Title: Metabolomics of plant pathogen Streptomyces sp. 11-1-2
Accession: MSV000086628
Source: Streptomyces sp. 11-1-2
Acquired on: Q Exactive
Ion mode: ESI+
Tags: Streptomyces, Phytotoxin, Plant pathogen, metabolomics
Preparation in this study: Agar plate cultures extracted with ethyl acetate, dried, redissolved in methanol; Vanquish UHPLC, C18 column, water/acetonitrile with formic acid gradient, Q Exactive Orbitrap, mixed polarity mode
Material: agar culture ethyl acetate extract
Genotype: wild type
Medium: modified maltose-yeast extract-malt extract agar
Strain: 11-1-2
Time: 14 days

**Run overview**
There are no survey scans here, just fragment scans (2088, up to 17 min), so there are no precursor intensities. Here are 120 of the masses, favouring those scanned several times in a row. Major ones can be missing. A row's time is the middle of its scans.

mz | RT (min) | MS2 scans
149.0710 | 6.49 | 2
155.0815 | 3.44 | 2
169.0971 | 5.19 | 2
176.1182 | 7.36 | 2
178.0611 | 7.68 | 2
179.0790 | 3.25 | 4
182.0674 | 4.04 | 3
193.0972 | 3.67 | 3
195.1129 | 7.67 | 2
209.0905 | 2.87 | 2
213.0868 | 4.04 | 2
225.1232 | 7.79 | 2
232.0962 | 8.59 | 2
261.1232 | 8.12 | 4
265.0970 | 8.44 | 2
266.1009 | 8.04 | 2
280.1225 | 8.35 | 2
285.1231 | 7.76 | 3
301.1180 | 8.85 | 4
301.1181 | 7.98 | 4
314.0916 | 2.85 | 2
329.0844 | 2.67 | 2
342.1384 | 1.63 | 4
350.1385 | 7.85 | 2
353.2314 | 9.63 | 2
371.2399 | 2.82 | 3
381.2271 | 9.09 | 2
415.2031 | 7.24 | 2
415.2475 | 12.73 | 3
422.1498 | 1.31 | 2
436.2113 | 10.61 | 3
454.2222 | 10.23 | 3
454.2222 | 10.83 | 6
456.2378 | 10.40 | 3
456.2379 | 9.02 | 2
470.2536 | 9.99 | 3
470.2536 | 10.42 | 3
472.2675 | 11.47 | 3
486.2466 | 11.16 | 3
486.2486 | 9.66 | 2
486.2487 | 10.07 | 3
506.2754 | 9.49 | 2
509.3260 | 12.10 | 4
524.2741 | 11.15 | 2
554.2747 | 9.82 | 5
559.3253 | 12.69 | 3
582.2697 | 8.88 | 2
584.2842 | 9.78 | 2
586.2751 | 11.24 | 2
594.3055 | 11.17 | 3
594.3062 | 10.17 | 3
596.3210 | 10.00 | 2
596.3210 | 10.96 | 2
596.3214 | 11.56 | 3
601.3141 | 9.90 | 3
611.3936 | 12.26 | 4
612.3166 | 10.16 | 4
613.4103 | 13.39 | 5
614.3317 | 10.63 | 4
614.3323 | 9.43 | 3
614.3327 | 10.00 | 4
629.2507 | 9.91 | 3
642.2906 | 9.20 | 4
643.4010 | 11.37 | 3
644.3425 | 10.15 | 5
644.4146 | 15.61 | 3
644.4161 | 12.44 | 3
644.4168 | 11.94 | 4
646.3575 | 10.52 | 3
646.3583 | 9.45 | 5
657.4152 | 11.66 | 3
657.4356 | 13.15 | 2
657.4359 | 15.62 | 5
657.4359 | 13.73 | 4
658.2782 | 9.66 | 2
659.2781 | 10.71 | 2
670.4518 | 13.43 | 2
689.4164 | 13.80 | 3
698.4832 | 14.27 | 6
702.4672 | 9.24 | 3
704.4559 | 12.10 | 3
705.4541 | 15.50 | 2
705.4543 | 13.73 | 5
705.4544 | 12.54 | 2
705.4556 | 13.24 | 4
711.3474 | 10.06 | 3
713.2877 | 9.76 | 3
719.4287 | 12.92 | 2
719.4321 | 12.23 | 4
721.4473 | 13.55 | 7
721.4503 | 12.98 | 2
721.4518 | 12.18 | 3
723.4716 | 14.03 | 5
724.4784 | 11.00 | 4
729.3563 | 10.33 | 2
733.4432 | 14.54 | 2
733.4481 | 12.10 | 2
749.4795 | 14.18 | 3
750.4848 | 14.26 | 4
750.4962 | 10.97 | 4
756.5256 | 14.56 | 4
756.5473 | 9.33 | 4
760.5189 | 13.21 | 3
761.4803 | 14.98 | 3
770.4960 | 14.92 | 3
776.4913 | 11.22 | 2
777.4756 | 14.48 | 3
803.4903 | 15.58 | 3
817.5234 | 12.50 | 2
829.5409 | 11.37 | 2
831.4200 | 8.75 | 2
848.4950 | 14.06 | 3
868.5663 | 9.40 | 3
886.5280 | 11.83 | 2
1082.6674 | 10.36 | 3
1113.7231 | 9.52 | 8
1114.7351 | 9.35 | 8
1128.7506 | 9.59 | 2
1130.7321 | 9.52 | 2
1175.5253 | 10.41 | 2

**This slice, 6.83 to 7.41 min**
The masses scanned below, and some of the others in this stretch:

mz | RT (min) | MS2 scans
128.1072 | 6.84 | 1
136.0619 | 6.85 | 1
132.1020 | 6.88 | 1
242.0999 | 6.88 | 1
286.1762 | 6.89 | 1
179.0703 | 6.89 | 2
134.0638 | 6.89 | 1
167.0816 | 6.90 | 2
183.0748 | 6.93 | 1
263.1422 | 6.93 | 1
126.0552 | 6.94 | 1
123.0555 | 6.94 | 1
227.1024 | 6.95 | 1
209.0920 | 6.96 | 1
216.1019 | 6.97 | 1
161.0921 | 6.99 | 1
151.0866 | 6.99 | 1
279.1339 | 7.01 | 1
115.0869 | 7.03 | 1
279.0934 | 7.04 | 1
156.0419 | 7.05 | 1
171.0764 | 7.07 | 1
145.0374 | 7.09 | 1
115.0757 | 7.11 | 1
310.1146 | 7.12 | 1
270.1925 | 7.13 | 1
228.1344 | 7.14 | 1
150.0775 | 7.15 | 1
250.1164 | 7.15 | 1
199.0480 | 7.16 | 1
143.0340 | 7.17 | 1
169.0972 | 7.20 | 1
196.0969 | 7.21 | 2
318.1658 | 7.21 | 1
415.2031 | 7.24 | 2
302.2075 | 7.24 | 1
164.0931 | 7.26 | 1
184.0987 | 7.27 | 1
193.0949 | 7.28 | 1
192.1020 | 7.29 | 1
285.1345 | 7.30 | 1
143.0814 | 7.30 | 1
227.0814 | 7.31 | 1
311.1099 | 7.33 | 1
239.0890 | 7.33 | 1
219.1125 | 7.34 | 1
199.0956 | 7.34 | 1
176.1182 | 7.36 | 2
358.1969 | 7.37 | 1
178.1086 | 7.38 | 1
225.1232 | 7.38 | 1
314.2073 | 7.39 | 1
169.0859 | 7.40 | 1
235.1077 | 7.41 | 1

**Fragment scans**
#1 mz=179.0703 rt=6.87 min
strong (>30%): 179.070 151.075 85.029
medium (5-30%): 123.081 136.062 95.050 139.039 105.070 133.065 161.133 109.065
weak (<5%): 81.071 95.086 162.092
Composition C10H11O3+; not identified further.
Assigned peaks:
m/z 81.071 C6H9+
m/z 85.029 C4H5O2+
m/z 95.050 C6H7O+
m/z 95.086 C7H11+
m/z 105.070 C8H9+
m/z 109.065 C7H9O+
m/z 123.081 C8H11O+
m/z 133.065 C9H9O+
m/z 139.039 C7H7O3+
m/z 151.075 C9H11O2+
m/z 179.070 C10H11O3+ (precursor)

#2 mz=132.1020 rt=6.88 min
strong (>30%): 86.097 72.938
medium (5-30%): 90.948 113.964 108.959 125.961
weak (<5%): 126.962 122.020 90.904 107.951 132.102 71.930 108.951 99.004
Likely formula C6H13NO2 ([M+H]+, ion C6H14NO2+). Likely class: Carboxylic acids and derivatives.
Candidates for C6H13NO2 [M+H]+, with the chance of each:
Leucine, CC(C)CC(N)C(=O)O, p=0.34
Isoleucine, CCC(C)C(N)C(=O)O, p=0.06
other, p=0.60
Assigned peaks:
m/z 86.097 C5H12N+
m/z 132.102 C6H14NO2+ (precursor)

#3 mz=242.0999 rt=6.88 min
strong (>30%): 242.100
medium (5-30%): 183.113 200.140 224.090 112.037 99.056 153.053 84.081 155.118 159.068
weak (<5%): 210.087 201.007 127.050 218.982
Composition C9H17NNaO5+; not identified further.

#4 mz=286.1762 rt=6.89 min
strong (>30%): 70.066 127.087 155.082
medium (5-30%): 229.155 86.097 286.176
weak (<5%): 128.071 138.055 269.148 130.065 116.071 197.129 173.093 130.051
Likely formula C13H23N3O4 ([M+H]+, ion C13H24N3O4+).
Candidates for C13H23N3O4 [M+H]+, with the chance of each:
Gly-Pro-Ile, CCC(C)C(NC(=O)C1CCCN1C(=O)CN)C(=O)O, p=0.16
Gly-Pro-Leu, CC(C)CC(NC(=O)C1CCCN1C(=O)CN)C(=O)O, p=0.10
other, p=0.74
Assigned peaks:
m/z 70.066 C4H8N+
m/z 86.097 C5H12N+
m/z 127.087 C6H11N2O+
m/z 155.082 C7H11N2O2+
m/z 229.155 C11H21N2O3+
m/z 286.176 C13H24N3O4+ (precursor)

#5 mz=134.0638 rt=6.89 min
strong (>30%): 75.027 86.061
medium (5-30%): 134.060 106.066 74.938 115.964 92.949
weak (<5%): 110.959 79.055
Precursor loses CH4S to 86.061. Low-mass fragments fit 86.061 C4H8NO+.

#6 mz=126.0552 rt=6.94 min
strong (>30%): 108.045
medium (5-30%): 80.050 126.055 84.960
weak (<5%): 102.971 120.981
Composition C6H8NO2+; not identified further.
Assigned peaks:
m/z 80.050 C5H6N+
m/z 108.045 C6H6NO+
m/z 126.055 C6H8NO2+ (precursor)

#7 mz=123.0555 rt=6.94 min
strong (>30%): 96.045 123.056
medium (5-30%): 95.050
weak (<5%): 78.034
Composition C6H7N2O+; not identified further. Likely class: Pyridines and derivatives.
Assigned peaks:
m/z 96.045 C5H6NO+
m/z 123.056 C6H7N2O+ (precursor)

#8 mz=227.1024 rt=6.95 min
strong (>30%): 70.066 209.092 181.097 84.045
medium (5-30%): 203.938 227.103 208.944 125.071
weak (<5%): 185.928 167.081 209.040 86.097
Tentatively Cyclo(Pro-Glu), O=C(O)CCC1NC(=O)C2CCCN2C1=O or a related isomer (C10H14N2O4, [M+H]+). Likely class: Carboxylic acids and derivatives.
Assigned peaks:
m/z 70.066 C4H8N+
m/z 84.045 C4H6NO+
m/z 125.071 C6H9N2O+
m/z 181.097 C9H13N2O2+
m/z 209.092 C10H13N2O3+
m/z 227.103 C10H15N2O4+ (precursor)

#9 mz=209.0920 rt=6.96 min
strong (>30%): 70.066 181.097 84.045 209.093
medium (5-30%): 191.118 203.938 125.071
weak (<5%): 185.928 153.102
Appears at about the same time as scan 8, and the two masses fit one molecule, C10H14N2O4, as [M+H]+ there and [M+H-H2O]+ here. That would make the ion C10H13N2O3+.
Candidates, with the chance of each:
1,7-diazatricyclo[7.3.0.03,7]dodecane-2,6,8-trione, O=C1C2CCC(=O)N2C(=O)C2CCCN12 as [M+H]+, p=0.21
Cyclo(Pro-Glu), O=C(O)CCC1NC(=O)C2CCCN2C1=O as [M+H-H2O]+, p=0.10
PyroGlu-Pro, O=C1CCC(C(=O)N2CCCC2C(=O)O)N1 as [M+H-H2O]+, p=0.06
other, p=0.63
Assigned peaks:
m/z 70.066 C4H8N+
m/z 84.045 C4H6NO+
m/z 125.071 C6H9N2O+
m/z 181.097 C9H13N2O2+
m/z 209.093 C10H13N2O3+ (precursor)

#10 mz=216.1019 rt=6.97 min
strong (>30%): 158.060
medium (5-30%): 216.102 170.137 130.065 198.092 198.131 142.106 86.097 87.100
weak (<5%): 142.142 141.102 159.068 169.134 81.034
Composition C13H14NO2+; not identified further.
Assigned peaks:
m/z 130.065 C9H8N+
m/z 158.060 C10H8NO+
m/z 198.092 C13H12NO+
m/z 216.102 C13H14NO2+ (precursor)

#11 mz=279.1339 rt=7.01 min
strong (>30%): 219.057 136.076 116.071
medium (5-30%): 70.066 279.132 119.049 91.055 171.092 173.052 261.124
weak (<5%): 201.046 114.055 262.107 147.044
Tentatively tyrosyl-proline, NC(Cc1ccc(O)cc1)C(=O)N1CCCC1C(=O)O or a related isomer (C14H18N2O4, [M+H]+). Likely class: Carboxylic acids and derivatives.
Assigned peaks:
m/z 70.066 C4H8N+
m/z 91.055 C7H7+
m/z 116.071 C5H10NO2+
m/z 119.049 C8H7O+
m/z 136.076 C8H10NO+
m/z 171.092 C11H11N2+
m/z 261.124 C14H17N2O3+
m/z 279.132 C14H19N2O4+ (precursor)

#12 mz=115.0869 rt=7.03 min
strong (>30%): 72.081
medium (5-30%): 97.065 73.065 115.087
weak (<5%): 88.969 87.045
Composition C5H11N2O+; not identified further.
Assigned peaks:
m/z 72.081 C4H10N+
m/z 73.065 C4H9O+
m/z 115.087 C5H11N2O+ (precursor)

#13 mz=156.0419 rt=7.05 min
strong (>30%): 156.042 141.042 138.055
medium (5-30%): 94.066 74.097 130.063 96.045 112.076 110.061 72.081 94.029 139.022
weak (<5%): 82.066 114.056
Ion formula probably C8H7NNaO+. Another ion of the same compound would help confirm this.

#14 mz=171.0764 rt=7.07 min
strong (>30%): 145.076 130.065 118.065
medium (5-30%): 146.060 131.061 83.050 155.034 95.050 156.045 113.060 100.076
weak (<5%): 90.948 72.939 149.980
Composition C7H11N2O3+; not identified further. This scan alone may not settle the call. Much of the strong signal is not assigned to this ion.

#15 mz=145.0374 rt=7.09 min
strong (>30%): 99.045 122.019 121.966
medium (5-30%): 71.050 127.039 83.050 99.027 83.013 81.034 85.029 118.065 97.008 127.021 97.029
Composition C6H6N2NaO+; not identified further. Another ion of the same compound would help confirm this. Much of the strong signal is not assigned to this ion.

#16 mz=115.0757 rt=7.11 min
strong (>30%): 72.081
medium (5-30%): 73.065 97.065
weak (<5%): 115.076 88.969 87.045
Likely formula C6H10O2 ([M+H]+, ion C6H11O2+). Much of the strong signal is not assigned to this ion.

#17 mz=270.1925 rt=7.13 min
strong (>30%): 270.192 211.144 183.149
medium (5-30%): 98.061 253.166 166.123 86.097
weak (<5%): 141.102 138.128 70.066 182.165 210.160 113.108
Likely formula C12H23N5O2 ([M+H]+, ion C12H24N5O2+). Likely class: Carboxylic acids and derivatives.
Candidates for C12H23N5O2 [M+H]+, with the chance of each:
cyclo(L-Leu-Arg), CC(C)CC1NC(=O)C(CCCNC(=N)N)NC1=O, p=0.44
CCC(C)C1NC(=O)C(CCCNC(=N)N)NC1=O (in silico), p=0.07
other, p=0.49
Assigned peaks:
m/z 86.097 C5H12N+
m/z 98.061 C5H8NO+
m/z 141.102 C7H13N2O+
m/z 166.123 C10H16NO+
m/z 183.149 C10H19N2O+
m/z 211.144 C11H19N2O2+
m/z 253.166 C12H21N4O2+
m/z 270.192 C12H24N5O2+ (precursor)

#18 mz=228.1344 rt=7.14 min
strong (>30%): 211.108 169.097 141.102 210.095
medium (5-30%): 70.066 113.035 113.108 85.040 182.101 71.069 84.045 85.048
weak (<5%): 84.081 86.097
Likely formula C10H17N3O3 ([M+H]+, ion C10H18N3O3+). Likely class: Carboxylic acids and derivatives.
Candidates for C10H17N3O3 [M+H]+, with the chance of each:
Cordycedipeptide A, CCC(C)C1NC(=O)C(CC(N)=O)NC1=O, p=0.39
CC(C)CC1NC(=O)C(CC(N)=O)NC1=O, p=0.20
other, p=0.41
Assigned peaks:
m/z 70.066 C4H8N+
m/z 84.045 C4H6NO+
m/z 84.081 C5H10N+
m/z 85.040 C3H5N2O+
m/z 113.035 C4H5N2O2+
m/z 113.108 C6H13N2+
m/z 141.102 C7H13N2O+
m/z 169.097 C8H13N2O2+
m/z 211.108 C10H15N2O3+

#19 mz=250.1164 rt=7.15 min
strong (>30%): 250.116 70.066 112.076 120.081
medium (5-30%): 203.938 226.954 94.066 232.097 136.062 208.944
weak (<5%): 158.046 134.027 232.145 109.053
Elutes with scan 18, and together they fit one molecule, C10H17N3O3, as [M+H]+ there and [M+Na]+ here. That would make the ion C10H17N3NaO3+.
Assigned peaks:
m/z 70.066 C4H8N+
m/z 94.066 C6H8N+
m/z 112.076 C6H10NO+
m/z 120.081 C8H10N+
m/z 250.116 C10H17N3NaO3+ (precursor)

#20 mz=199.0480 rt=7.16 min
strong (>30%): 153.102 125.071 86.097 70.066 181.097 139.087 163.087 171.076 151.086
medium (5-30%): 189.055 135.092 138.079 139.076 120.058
Unknown.

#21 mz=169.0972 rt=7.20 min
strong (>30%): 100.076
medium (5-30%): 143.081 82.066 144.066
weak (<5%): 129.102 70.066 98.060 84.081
Composition C8H13N2O2+; not identified further. May be an in-source fragment.
Assigned peaks:
m/z 82.066 C5H8N+
m/z 100.076 C5H10NO+
m/z 143.081 C6H11N2O2+

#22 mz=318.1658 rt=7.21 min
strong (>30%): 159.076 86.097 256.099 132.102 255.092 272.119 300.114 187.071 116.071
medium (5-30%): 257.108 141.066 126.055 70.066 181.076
Ion formula probably C13H24N3O6+.
Candidates for C13H23N3O6 [M+H]+, with the chance of each:
Gly-Glu-Leu, CC(C)CC(NC(=O)C(CCC(=O)O)NC(=O)CN)C(=O)O, p=0.18
Asp-Ala-Ile, CCC(C)C(NC(=O)C(C)NC(=O)C(N)CC(=O)O)C(=O)O, p=0.10
Asp-Ala-Leu, CC(C)CC(NC(=O)C(C)NC(=O)C(N)CC(=O)O)C(=O)O, p=0.06
Gly-Glu-Ile, CCC(C)C(NC(=O)C(CCC(=O)O)NC(=O)CN)C(=O)O, p=0.05
Ala-Asp-Ile, CCC(C)C(NC(=O)C(CC(=O)O)NC(=O)C(C)N)C(=O)O, p=0.05
other, p=0.56
Assigned peaks:
m/z 70.066 C4H8N+
m/z 86.097 C5H12N+
m/z 116.071 C5H10NO2+
m/z 126.055 C6H8NO2+
m/z 132.102 C6H14NO2+
m/z 141.066 C6H9N2O2+
m/z 159.076 C6H11N2O3+
m/z 187.071 C7H11N2O4+

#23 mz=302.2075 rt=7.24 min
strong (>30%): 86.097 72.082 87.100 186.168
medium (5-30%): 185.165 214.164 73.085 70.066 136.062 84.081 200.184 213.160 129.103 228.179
Likely formula C14H27N3O4 ([M+H]+, ion C14H28N3O4+).
Assigned peaks:
m/z 70.066 C4H8N+
m/z 72.082 C4H10N+
m/z 84.081 C5H10N+
m/z 86.097 C5H12N+
m/z 129.103 C6H13N2O+
m/z 185.165 C10H21N2O+
m/z 213.160 C11H21N2O2+

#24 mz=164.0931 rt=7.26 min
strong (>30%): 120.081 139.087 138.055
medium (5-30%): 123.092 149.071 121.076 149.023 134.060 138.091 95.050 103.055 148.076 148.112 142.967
Low-mass fragments fit 123.092 C7H11N2+, 121.076 C7H9N2+, 120.081 C8H10N+, 103.055 C8H7+, 95.050 C6H7O+. Commonly read as 120.081 (phenylalanine immonium), though other structures fit.

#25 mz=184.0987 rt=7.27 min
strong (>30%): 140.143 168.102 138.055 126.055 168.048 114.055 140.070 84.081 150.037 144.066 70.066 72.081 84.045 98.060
Low-mass fragments fit 144.066 C6H10NO3+, 140.070 C7H10NO2+, 138.055 C7H8NO2+, 126.055 C6H8NO2+, 114.055 C5H8NO2+, 98.060 C5H8NO+, 84.081 C5H10N+, 84.045 C4H6NO+, 72.081 C4H10N+. Commonly read as 84.081 (lysine or pipecolate immonium), 84.045 (glutamate or glutamine fragment), though other structures fit.

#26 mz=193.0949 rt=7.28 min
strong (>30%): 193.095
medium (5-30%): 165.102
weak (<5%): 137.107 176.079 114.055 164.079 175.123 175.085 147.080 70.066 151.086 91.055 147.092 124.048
Ion formula probably C8H14N2NaO2+. Another ion of the same compound would help confirm this.

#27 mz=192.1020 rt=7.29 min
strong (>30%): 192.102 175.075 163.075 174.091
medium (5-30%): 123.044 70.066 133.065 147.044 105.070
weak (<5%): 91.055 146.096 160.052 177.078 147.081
Composition C11H14NO2+; not identified further.
Assigned peaks:
m/z 70.066 C4H8N+
m/z 91.055 C7H7+
m/z 105.070 C8H9+
m/z 123.044 C7H7O2+
m/z 133.065 C9H9O+
m/z 146.096 C10H12N+
m/z 147.044 C9H7O2+
m/z 147.081 C10H11O+
m/z 163.075 C10H11O2+
m/z 174.091 C11H12NO+
m/z 175.075 C11H11O2+
m/z 192.102 C11H14NO2+ (precursor)

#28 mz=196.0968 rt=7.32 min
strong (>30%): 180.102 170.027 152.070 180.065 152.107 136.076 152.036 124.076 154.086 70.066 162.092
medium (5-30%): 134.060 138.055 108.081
Likely formula C10H13NO3 ([M+H]+, ion C10H14NO3+).
Assigned peaks:
m/z 70.066 C4H8N+
m/z 108.081 C7H10N+
m/z 124.076 C7H10NO+
m/z 134.060 C8H8NO+
m/z 136.076 C8H10NO+
m/z 138.055 C7H8NO2+
m/z 152.070 C8H10NO2+
m/z 152.107 C9H14NO+
m/z 154.086 C8H12NO2+
m/z 180.065 C9H10NO3+

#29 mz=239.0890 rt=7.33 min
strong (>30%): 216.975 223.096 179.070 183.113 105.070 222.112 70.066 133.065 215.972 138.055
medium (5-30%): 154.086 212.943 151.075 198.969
Low-mass fragments fit 70.066 C4H8N+. Commonly read as 70.066 (proline immonium), though other structures fit.

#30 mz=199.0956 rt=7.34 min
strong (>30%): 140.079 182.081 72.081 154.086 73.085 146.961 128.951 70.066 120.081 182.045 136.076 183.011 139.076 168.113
Precursor loses C2H4O2 to 139.076. Low-mass fragments fit 154.086 C8H12NO2+, 136.076 C8H10NO+, 120.081 C8H10N+. Commonly read as 136.076 (tyrosine immonium), 120.081 (phenylalanine immonium), though other structures fit.

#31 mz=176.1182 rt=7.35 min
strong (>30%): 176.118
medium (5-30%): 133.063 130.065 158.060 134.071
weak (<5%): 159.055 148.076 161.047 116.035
Likely formula C10H13N3 ([M+H]+, ion C10H14N3+).
Assigned peaks:
m/z 130.065 C9H8N+
m/z 133.063 C7H7N3+•
m/z 134.071 C7H8N3+
m/z 176.118 C10H14N3+ (precursor)

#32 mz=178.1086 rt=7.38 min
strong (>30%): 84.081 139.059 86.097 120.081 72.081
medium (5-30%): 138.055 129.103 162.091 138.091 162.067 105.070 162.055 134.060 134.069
Ion formula probably C8H12N5+. This spectrum alone may not be enough to confirm it.

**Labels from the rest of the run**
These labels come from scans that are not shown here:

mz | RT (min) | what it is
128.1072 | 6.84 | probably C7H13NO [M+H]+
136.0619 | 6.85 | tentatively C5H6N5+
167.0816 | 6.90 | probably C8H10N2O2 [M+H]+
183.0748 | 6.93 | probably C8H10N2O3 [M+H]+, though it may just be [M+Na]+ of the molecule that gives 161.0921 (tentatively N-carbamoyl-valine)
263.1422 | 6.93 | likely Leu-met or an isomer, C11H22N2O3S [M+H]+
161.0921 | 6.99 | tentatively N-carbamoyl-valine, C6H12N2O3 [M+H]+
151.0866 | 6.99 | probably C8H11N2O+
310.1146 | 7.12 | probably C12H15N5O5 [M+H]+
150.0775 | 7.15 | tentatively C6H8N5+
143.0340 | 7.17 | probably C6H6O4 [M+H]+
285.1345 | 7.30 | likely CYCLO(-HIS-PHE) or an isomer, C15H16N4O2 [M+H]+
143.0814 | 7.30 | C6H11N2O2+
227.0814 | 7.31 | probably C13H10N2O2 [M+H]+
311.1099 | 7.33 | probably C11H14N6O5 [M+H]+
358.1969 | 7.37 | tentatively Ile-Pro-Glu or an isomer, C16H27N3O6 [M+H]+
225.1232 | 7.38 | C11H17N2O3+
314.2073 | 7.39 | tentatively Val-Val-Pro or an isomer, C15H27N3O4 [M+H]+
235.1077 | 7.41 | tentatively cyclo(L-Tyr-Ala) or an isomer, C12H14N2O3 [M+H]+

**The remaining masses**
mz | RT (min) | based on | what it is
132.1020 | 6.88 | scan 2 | probably C6H13NO2 [M+H]+
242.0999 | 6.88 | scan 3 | probably C9H17NNaO5+
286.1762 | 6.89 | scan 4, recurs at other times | probably C13H23N3O4 [M+H]+ (perhaps background, or a peak's tail)
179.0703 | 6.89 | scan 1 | C10H11O3+
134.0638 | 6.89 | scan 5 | unknown
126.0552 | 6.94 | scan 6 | C6H8NO2+
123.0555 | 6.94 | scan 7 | C6H7N2O+
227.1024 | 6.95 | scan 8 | tentatively Cyclo(Pro-Glu) or an isomer, C10H14N2O4 [M+H]+
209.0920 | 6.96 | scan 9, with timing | probably [M+H-H2O]+ of the molecule that gives 227.1024 (tentatively Cyclo(Pro-Glu) or an isomer)
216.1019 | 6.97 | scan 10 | C13H14NO2+
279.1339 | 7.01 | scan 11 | tentatively tyrosyl-proline or an isomer, C14H18N2O4 [M+H]+
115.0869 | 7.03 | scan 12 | C5H11N2O+
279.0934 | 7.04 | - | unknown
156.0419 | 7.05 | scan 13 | tentatively C8H7NNaO+
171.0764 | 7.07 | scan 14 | probably C7H11N2O3+ (the spectrum may be mixed)
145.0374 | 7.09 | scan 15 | probably C6H6N2NaO+ (the spectrum may be mixed)
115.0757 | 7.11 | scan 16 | probably C6H10O2 [M+H]+ (the spectrum may be mixed)
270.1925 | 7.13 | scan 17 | probably C12H23N5O2 [M+H]+
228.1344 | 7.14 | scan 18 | probably C10H17N3O3 [M+H]+
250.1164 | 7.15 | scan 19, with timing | probably [M+Na]+ of the molecule that gives 228.1344 (C10H17N3O3)
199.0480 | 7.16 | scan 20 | unknown
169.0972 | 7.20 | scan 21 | C8H13N2O2+
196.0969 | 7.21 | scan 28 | probably C10H13NO3 [M+H]+
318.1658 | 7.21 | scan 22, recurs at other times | tentatively C13H24N3O6+ (perhaps background, or a peak's tail)
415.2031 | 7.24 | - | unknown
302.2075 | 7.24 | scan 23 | probably C14H27N3O4 [M+H]+
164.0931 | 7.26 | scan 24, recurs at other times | unknown (perhaps background, or a peak's tail)
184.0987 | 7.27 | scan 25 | unknown
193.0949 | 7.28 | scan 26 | tentatively C8H14N2NaO2+
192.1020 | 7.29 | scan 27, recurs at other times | C11H14NO2+ (perhaps background, or a peak's tail)
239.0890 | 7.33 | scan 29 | unknown
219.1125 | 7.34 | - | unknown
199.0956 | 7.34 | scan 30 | unknown
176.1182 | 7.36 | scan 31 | probably C10H13N3 [M+H]+
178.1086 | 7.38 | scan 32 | tentatively C8H12N5+
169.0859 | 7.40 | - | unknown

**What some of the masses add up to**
- At 6.95 min, 2 masses probably come from one molecule, tentatively Cyclo(Pro-Glu) or an isomer (C10H14N2O4): 227.1024 [M+H]+ and 209.0920 [M+H-H2O]+.
- At 7.14 min, 2 masses probably come from one molecule, C10H17N3O3: 228.1344 [M+H]+ and 250.1164 [M+Na]+.